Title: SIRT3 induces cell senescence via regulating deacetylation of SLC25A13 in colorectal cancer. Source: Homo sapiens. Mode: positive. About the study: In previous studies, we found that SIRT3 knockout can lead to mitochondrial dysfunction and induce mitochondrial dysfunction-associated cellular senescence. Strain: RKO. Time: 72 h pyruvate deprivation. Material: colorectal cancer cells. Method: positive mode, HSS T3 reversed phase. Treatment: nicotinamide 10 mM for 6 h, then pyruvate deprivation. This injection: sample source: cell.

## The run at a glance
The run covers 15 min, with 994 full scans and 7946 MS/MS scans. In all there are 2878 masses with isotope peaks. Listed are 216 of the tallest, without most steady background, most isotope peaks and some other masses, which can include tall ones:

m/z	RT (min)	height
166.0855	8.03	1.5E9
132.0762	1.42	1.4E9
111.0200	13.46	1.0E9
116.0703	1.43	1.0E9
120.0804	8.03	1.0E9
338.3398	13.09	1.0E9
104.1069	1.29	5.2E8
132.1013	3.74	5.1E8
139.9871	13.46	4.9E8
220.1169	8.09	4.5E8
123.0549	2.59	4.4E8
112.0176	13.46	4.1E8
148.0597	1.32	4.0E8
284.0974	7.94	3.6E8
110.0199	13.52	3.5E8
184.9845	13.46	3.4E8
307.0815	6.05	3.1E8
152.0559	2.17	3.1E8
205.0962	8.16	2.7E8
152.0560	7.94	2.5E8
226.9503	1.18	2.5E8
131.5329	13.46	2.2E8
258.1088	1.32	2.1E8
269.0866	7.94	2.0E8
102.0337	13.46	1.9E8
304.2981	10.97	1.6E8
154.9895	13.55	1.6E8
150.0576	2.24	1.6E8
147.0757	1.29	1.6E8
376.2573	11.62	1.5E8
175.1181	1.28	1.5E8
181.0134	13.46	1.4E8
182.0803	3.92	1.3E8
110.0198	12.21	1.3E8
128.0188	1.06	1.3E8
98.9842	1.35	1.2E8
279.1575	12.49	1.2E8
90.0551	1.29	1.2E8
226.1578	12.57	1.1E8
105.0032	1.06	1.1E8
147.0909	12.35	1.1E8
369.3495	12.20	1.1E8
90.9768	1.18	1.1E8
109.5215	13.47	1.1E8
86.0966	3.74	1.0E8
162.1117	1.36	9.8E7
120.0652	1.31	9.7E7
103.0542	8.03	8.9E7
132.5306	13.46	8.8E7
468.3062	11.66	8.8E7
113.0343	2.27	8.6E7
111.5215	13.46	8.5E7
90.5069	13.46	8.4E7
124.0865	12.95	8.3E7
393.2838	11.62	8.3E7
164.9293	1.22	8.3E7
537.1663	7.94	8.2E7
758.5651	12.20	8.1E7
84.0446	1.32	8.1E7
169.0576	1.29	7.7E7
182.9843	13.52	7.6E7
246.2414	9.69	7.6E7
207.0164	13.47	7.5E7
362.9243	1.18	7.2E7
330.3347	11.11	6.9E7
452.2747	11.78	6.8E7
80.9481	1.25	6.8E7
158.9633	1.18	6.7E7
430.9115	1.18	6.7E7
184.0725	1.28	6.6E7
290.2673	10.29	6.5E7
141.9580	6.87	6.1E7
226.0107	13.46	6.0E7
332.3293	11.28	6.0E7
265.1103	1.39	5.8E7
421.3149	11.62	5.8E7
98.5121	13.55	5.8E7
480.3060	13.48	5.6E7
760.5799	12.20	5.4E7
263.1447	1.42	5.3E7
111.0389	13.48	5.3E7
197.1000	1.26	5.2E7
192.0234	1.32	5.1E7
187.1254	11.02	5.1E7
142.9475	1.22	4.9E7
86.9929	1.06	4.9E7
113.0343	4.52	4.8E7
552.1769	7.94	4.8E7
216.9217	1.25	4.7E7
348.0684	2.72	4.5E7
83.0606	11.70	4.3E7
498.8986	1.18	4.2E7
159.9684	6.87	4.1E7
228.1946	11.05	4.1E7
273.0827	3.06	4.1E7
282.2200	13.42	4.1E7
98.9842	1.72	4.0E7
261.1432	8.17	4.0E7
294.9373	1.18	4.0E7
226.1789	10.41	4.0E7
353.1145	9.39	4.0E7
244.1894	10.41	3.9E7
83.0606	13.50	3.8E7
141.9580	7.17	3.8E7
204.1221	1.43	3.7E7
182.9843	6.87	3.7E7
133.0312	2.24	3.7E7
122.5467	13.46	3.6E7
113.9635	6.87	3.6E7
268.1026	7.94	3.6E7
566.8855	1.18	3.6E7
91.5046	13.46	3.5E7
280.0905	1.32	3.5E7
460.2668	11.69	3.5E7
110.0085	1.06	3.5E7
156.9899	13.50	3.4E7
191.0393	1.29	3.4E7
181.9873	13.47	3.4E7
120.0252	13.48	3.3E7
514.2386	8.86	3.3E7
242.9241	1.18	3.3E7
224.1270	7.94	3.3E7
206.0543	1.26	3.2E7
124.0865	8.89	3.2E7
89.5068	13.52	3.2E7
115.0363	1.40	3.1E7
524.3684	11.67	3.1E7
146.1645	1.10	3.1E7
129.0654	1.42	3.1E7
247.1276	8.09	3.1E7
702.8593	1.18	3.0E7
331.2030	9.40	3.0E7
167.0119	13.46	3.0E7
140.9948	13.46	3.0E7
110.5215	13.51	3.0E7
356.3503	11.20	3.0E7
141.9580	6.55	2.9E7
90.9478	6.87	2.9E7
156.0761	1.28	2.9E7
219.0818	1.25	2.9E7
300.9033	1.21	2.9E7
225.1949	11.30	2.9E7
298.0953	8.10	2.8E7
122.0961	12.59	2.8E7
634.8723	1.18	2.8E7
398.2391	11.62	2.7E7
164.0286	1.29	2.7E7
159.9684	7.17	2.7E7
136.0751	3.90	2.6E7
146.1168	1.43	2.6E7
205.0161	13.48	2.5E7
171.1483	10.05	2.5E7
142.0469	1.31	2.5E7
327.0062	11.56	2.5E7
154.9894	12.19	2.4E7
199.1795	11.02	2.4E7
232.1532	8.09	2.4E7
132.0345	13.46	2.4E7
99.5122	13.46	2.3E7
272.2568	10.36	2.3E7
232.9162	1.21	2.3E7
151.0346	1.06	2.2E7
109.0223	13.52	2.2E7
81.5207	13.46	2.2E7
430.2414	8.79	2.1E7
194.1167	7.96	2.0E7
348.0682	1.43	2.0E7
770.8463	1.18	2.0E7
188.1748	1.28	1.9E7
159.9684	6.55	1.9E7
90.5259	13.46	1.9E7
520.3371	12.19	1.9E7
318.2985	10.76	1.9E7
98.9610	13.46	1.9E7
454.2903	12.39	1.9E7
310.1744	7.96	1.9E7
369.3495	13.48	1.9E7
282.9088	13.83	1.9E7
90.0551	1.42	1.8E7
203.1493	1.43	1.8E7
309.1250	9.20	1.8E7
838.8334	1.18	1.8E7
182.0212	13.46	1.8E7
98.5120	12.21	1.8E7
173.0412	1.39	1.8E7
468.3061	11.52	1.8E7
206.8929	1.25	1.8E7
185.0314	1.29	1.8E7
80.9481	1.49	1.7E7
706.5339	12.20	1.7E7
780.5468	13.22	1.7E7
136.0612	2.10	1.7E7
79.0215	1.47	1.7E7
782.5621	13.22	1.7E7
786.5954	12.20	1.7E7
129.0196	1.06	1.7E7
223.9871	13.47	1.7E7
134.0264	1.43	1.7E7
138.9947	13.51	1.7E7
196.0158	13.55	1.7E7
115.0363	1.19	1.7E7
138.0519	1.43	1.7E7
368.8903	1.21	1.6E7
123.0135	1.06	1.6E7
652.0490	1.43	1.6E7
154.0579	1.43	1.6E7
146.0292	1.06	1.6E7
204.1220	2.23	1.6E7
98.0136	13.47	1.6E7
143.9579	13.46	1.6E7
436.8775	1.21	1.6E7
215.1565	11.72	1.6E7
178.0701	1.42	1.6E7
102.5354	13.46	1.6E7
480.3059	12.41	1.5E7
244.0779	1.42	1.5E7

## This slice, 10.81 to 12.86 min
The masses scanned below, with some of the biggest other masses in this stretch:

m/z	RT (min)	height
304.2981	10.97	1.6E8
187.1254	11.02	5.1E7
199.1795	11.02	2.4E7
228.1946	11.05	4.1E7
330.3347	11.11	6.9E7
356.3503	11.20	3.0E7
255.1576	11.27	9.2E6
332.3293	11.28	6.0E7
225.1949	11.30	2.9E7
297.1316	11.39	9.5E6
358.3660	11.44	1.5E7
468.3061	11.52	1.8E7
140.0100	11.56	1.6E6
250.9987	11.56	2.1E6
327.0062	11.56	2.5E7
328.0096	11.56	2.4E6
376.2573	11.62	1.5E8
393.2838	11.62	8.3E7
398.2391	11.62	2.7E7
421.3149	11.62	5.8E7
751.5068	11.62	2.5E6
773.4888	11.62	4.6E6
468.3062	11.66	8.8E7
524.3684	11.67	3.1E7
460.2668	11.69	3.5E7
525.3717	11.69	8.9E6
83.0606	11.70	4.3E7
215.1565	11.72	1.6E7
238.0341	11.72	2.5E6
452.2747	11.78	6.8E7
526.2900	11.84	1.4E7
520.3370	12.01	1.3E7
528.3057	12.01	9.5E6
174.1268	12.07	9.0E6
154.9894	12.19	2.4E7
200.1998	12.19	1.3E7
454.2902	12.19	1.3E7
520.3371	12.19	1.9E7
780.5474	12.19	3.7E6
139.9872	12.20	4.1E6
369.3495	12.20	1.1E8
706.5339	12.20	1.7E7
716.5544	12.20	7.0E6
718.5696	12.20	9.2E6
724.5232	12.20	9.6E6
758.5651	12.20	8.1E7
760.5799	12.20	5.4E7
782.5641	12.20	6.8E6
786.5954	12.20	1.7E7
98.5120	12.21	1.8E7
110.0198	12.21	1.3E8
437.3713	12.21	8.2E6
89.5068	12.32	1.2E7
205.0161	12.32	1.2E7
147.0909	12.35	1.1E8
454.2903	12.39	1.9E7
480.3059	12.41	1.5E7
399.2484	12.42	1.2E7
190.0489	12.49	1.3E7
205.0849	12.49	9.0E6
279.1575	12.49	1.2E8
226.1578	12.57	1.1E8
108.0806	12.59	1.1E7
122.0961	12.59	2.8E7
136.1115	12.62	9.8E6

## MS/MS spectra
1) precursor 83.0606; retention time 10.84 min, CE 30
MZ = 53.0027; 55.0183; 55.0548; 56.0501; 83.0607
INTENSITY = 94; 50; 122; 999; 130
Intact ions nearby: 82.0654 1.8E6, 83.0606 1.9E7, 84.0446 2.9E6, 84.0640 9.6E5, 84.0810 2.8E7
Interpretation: Likely formula C4H6N2 ([M+H]+, ion C4H7N2+). (p = 0.73).
Ranked candidates for C4H6N2 [M+H]+:
  Fomepizole, Cc1cn[nH]c1 (23%)
  4-methylimidazole, Cc1cnc[nH]1 (6%)
  1-Methylimidazole, Cn1ccnc1 (5%)
  2-Methylimidazole, Cc1ncc[nH]1 (4%)
  something else (62%)
Annotated peaks:
  83.0607 precursor
  56.0501 C3H6N+ (HCN lost)

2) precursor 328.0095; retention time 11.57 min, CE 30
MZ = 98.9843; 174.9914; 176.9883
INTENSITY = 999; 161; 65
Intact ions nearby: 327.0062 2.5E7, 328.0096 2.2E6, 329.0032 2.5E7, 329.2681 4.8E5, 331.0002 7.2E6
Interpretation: Ion formula probably C9H19Cl3O4P+. The selected precursor is its M+1 isotope peak.

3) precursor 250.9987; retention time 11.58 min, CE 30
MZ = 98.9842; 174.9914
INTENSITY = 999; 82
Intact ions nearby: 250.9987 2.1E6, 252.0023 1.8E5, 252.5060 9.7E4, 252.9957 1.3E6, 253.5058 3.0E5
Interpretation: Ion formula C6H14Cl2O4P+; adduct and structure open.

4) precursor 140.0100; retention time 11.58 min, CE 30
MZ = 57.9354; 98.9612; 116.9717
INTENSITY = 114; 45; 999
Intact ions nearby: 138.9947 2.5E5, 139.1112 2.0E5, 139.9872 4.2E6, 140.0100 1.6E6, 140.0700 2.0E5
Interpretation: Reads as inorganic or metal-containing ion. (p = 0.80) The spectrum may be mixed.

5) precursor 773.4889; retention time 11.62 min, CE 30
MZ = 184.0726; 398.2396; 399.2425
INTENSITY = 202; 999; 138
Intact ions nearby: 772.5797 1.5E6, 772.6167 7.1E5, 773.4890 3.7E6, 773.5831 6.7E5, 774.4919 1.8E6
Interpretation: [2M+Na]+ of C21H33N3O3; best candidate, uncertain: CC(C)(C)C(=O)Nc1cc(NC(=O)C(C)(C)C)cc(NC(=O)C(C)(C)C)c1. (p = 0.61) Class: Benzene and substituted derivatives. Another ion of the same compound would help confirm this.

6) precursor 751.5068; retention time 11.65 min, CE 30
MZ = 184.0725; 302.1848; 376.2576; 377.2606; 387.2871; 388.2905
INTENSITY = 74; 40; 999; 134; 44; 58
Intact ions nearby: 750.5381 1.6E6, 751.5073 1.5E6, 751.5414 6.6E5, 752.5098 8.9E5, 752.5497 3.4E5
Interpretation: Comes out with scan 5, and together they fit one molecule, C21H33N3O3, as [2M+Na]+ there and [2M+H]+ here. The ion is then C42H67N6O6+.
Annotated peaks:
  388.2905 C18H38N5O4+
  302.1848 C17H24N3O2+

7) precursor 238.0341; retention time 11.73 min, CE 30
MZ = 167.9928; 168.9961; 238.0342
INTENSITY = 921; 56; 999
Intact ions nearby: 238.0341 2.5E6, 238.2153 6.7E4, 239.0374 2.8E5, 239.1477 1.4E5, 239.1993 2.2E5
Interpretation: Candidate ion formulas, none certain: C11H12NOS2+ 0.64; C10H8NO6+ 0.22. The first would be C11H11NOS2 as [M+H]+. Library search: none.

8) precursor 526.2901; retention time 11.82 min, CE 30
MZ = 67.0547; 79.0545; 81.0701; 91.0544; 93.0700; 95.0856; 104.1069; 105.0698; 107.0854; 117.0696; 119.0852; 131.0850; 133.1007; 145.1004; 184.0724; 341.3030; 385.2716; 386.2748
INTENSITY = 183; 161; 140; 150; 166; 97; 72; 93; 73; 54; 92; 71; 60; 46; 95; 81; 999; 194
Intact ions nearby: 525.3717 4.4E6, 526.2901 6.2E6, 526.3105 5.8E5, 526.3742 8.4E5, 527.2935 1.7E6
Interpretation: Ion formula C27H45NO7P+; adduct and structure open.

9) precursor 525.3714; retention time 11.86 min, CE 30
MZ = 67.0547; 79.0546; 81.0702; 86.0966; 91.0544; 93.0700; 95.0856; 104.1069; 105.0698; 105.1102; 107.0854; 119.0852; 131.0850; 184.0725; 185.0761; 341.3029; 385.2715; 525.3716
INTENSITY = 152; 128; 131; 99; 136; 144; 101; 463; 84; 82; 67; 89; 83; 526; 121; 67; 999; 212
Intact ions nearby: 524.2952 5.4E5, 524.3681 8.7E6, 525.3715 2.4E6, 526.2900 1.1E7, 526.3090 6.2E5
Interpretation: Ion formula C26H55NO7P+; adduct and structure open. (p = 0.98) Class: Glycerophospholipids. The selected precursor is its M+1 isotope peak.

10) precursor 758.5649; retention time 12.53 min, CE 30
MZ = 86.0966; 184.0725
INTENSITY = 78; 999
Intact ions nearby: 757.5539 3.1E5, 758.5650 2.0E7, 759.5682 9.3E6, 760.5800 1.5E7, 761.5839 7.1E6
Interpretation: Level 3: PC 34:2 | C42H80NO8P | [M+H]+.
Annotated peaks:
  184.0725 C5H15NO4P+
  86.0966 C5H12N+

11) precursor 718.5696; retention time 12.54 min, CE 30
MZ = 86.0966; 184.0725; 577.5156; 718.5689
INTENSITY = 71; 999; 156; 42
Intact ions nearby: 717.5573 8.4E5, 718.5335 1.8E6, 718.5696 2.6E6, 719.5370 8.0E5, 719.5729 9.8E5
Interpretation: ether phosphatidylcholine; PC O-32:1; C40H80NO7P; [M+H]+.
Annotated peaks:
  718.5689 precursor
  184.0725 C5H15NO4P+
  86.0966 C5H12N+

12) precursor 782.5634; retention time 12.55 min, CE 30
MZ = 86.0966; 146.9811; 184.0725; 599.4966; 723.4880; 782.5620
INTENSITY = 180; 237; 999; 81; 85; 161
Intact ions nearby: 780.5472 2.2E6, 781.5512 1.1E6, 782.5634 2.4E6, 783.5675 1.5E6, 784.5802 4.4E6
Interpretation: Ion formula C42H82NNaO8P+; adduct and structure open. (p = 0.95). Class: Glycerophospholipids.
Annotated peaks:
  782.5620 precursor
  146.9811 C2H5NaO4P+
  86.0966 C5H12N+

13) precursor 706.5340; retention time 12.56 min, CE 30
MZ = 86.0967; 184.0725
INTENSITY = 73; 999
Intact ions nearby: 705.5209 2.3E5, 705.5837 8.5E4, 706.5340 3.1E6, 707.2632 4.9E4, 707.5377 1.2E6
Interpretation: Lipid: PC 30:0 (C38H76NO8P, [M+H]+).
Annotated peaks:
  184.0725 C5H15NO4P+
  86.0967 C5H12N+

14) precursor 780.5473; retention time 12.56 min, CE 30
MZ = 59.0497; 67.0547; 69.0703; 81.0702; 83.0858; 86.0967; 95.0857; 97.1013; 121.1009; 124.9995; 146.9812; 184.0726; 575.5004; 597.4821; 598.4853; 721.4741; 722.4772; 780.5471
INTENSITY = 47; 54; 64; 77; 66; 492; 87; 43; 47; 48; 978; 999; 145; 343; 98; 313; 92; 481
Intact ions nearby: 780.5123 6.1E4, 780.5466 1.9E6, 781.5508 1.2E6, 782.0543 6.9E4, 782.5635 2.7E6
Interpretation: Comes out with scan 10, and the two masses fit one molecule, C42H80NO8P, as [M+H]+ there and [M+Na]+ here. The ion is then C42H80NNaO8P+.
Annotated peaks:
  780.5471 precursor
  721.4741 C39H71NaO8P+ (C3H9N lost)
  146.9812 C2H5NaO4P+
  121.1009 C9H13+
  97.1013 C7H13+
  95.0857 C7H11+
  86.0967 C5H12N+
  83.0858 C6H11+
  81.0702 C6H9+
  69.0703 C5H9+
  67.0547 C5H7+
  59.0497 C3H7O+

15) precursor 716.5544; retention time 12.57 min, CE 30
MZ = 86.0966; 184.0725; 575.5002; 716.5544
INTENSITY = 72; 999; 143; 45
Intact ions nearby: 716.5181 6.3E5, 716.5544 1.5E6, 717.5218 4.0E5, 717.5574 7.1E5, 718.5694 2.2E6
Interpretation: ether phosphatidylcholine; PC O-32:2; C40H78NO7P; [M+H]+.
Annotated peaks:
  716.5544 precursor
  184.0725 C5H15NO4P+
  86.0966 C5H12N+

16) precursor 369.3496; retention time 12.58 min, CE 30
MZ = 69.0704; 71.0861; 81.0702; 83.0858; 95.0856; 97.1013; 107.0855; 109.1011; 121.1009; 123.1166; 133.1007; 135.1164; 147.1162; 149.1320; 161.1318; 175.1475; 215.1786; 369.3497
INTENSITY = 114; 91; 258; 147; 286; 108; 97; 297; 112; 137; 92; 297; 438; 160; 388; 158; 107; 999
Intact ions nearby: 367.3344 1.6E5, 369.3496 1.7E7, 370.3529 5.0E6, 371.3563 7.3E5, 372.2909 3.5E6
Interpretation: Ion formula C27H45+; adduct and structure open. (p = 1.00). Class: Steroids and steroid derivatives.
Annotated peaks:
  369.3497 precursor
  215.1786 C16H23+
  175.1475 C13H19+
  161.1318 C12H17+
  149.1320 C11H17+
  147.1162 C11H15+
  135.1164 C10H15+
  133.1007 C10H13+
  123.1166 C9H15+
  121.1009 C9H13+
  109.1011 C8H13+
  107.0855 C8H11+
  97.1013 C7H13+
  95.0856 C7H11+
  83.0858 C6H11+
  81.0702 C6H9+
  71.0861 C5H11+
  69.0704 C5H9+

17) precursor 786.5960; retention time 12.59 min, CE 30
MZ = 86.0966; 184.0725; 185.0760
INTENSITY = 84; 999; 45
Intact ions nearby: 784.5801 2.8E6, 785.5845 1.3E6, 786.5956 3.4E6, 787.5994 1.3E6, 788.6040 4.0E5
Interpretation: Fragments are those of a phosphatidylcholine. Mass fits PC 36:2, C44H84NO8P, as [M+H]+.
Annotated peaks:
  184.0725 C5H15NO4P+
  86.0966 C5H12N+

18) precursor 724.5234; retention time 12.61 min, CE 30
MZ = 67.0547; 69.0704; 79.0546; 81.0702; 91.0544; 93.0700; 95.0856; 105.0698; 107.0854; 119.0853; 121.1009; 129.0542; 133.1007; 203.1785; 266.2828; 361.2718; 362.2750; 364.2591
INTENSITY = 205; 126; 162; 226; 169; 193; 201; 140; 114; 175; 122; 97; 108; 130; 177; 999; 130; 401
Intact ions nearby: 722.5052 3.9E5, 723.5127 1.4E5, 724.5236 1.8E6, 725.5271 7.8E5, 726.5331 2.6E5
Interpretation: [M+H]+ of PE O-36:5, C41H74NO7P. (p = 0.98).
Annotated peaks:
  364.2591 C22H36O4+•
  361.2718 C23H37O3+
  266.2828 C18H36N+
  203.1785 C15H23+
  133.1007 C10H13+
  129.0542 C6H9O3+
  121.1009 C9H13+
  119.0853 C9H11+
  107.0854 C8H11+
  105.0698 C8H9+
  95.0856 C7H11+
  93.0700 C7H9+
  91.0544 C7H7+
  81.0702 C6H9+
  79.0546 C6H7+
  69.0704 C5H9+
  67.0547 C5H7+

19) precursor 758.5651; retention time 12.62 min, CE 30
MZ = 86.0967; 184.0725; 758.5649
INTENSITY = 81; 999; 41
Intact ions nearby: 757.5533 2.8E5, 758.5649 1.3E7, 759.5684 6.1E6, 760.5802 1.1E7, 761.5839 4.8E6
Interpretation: Fragments are those of a phosphatidylcholine. Mass fits PC 34:2, C42H80NO8P, as [M+H]+.
Annotated peaks:
  758.5649 precursor
  184.0725 C5H15NO4P+
  86.0967 C5H12N+

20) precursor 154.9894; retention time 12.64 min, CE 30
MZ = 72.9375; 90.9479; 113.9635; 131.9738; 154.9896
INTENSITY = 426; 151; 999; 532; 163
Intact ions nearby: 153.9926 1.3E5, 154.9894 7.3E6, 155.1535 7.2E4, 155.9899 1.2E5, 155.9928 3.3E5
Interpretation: Reads as inorganic or metal-containing ion. (p = 0.80)

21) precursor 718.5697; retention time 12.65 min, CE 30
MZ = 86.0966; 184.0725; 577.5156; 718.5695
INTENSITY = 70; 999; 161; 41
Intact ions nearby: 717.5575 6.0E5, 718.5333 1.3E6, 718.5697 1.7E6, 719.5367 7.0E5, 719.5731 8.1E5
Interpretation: Lipid: PC O-32:1 (C40H80NO7P, [M+H]+). Only the total of carbons and double bonds is known.
Annotated peaks:
  718.5695 precursor
  184.0725 C5H15NO4P+
  86.0966 C5H12N+

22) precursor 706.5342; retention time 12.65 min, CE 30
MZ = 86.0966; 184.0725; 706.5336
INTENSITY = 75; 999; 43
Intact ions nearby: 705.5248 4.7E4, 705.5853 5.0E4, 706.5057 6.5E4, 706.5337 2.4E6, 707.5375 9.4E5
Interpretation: Fragments are those of a phosphatidylcholine. Mass fits PC 30:0, C38H76NO8P, as [M+H]+.
Annotated peaks:
  706.5336 precursor
  184.0725 C5H15NO4P+
  86.0966 C5H12N+

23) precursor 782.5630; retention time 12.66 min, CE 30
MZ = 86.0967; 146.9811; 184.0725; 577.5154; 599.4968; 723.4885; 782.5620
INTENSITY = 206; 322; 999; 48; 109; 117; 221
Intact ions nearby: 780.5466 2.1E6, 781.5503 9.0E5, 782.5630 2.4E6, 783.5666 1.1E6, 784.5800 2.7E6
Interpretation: Ion formula C42H82NNaO8P+; adduct and structure open. (p = 0.95). Class: Glycerophospholipids.
Annotated peaks:
  782.5620 precursor
  577.5154 C35H70NaO4+
  146.9811 C2H5NaO4P+
  86.0967 C5H12N+

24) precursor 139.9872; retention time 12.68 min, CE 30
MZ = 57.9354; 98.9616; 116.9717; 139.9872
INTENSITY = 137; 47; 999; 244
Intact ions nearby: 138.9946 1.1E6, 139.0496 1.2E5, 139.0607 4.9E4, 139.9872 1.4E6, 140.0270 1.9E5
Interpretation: Reads as inorganic or metal-containing ion. (p = 0.80)

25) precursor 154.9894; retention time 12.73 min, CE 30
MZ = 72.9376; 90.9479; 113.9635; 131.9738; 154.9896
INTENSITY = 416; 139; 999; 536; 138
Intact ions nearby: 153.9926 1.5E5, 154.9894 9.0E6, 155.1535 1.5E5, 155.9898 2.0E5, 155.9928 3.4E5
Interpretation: Reads as inorganic or metal-containing ion. (p = 0.80)

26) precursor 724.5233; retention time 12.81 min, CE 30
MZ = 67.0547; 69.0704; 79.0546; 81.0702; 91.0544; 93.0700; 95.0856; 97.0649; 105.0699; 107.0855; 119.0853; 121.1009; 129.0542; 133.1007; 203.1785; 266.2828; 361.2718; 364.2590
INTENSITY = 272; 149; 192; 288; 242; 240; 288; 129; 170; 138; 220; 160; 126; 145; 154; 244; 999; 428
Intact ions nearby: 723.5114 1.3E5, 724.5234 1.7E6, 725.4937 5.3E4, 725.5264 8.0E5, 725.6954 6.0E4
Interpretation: A weak lead: PE O-36:5, C41H74NO7P, [M+H]+. (p = 0.53).
Annotated peaks:
  364.2590 C22H36O4+•
  361.2718 C23H37O3+
  266.2828 C18H36N+
  203.1785 C15H23+
  133.1007 C10H13+
  129.0542 C6H9O3+
  121.1009 C9H13+
  119.0853 C9H11+
  107.0855 C8H11+
  105.0699 C8H9+
  97.0649 C6H9O+
  95.0856 C7H11+
  93.0700 C7H9+
  91.0544 C7H7+
  81.0702 C6H9+
  79.0546 C6H7+
  69.0704 C5H9+
  67.0547 C5H7+

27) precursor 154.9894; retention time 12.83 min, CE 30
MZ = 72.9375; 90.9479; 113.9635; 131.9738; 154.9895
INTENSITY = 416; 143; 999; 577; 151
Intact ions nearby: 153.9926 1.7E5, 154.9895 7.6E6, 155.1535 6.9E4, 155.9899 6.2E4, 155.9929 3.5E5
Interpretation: Reads as inorganic or metal-containing ion. (p = 0.80)

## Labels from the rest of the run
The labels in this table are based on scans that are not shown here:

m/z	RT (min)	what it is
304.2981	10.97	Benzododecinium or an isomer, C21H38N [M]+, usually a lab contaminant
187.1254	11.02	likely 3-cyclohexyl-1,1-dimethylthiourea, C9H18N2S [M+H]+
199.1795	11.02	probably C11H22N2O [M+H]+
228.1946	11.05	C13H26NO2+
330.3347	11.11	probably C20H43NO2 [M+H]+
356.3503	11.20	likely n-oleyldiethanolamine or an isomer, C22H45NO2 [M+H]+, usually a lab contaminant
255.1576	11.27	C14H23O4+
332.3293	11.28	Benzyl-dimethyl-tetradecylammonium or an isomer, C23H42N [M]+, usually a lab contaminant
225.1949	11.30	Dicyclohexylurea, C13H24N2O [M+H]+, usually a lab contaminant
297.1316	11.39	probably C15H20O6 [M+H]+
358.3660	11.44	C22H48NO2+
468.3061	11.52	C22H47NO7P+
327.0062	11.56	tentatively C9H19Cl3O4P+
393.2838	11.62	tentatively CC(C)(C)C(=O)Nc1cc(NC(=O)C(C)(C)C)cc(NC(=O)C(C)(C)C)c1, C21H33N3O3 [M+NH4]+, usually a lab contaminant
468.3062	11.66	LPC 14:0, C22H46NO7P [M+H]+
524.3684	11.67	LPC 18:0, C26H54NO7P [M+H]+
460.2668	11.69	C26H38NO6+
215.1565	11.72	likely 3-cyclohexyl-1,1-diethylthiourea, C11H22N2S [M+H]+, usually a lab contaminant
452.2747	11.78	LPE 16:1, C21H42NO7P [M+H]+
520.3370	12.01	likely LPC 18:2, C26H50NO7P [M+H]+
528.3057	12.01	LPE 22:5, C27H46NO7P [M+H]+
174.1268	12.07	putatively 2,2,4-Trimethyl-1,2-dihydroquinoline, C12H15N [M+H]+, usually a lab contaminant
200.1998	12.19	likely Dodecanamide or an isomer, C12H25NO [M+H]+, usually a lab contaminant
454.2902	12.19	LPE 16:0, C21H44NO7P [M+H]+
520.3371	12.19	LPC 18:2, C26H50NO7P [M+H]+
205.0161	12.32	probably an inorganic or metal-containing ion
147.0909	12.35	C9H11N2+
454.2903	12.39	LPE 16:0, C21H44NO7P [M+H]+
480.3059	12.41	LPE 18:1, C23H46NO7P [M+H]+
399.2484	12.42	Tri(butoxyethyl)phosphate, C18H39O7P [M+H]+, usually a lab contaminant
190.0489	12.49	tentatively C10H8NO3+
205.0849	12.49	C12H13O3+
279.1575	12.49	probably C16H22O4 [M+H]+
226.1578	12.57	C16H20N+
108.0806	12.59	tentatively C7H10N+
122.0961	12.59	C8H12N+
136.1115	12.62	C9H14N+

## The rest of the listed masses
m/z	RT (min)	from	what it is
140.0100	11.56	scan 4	probably an inorganic or metal-containing ion
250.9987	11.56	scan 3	probably C6H14Cl2O4P+
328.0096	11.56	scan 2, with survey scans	probably an isotope peak of 327.0062
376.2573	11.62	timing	probably [M+H]+ of the molecule that gives 393.2838 (C21H33N3O3), usually a lab contaminant
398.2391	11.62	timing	probably [M+Na]+ of the molecule that gives 393.2838 (C21H33N3O3), usually a lab contaminant
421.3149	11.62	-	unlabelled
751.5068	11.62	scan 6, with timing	probably [2M+H]+ of the molecule that gives 393.2838 (C21H33N3O3), usually a lab contaminant
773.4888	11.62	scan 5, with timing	probably [2M+Na]+ of the molecule that gives 393.2838 (C21H33N3O3), usually a lab contaminant
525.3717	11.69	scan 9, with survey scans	probably an isotope peak of 524.3684
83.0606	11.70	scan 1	probably C4H6N2 [M+H]+
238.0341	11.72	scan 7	unlabelled
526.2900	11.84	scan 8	probably C27H45NO7P+
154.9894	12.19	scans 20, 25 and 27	probably an inorganic or metal-containing ion
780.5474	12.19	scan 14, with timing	probably [M+Na]+ of the molecule that gives 758.5651 (PC 34:2)
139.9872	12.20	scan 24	probably an inorganic or metal-containing ion
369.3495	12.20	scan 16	C27H45+
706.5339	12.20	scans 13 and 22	PC 30:0, C38H76NO8P [M+H]+
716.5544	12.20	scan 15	PC O-32:2, C40H78NO7P [M+H]+
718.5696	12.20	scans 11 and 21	PC O-32:1, C40H80NO7P [M+H]+
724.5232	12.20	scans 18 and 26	PE O-36:5, C41H74NO7P [M+H]+
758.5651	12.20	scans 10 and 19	PC 34:2, C42H80NO8P [M+H]+
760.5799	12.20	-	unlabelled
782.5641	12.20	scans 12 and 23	C42H82NNaO8P+
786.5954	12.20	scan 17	PC 36:2, C44H84NO8P [M+H]+
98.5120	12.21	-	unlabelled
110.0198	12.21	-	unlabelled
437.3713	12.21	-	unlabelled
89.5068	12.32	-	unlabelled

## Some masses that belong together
- At 11.62 min, 5 masses probably come from one molecule, tentatively CC(C)(C)C(=O)Nc1cc(NC(=O)C(C)(C)C)cc(NC(=O)C(C)(C)C)c1 (C21H33N3O3), usually a lab contaminant: 393.2838 [M+NH4]+, 376.2573 [M+H]+, 398.2391 [M+Na]+, 751.5068 [2M+H]+ and 773.4888 [2M+Na]+.
- At 12.20 min, 2 masses probably come from one molecule, PC 34:2 (C42H80NO8P): 758.5651 [M+H]+ and 780.5474 [M+Na]+.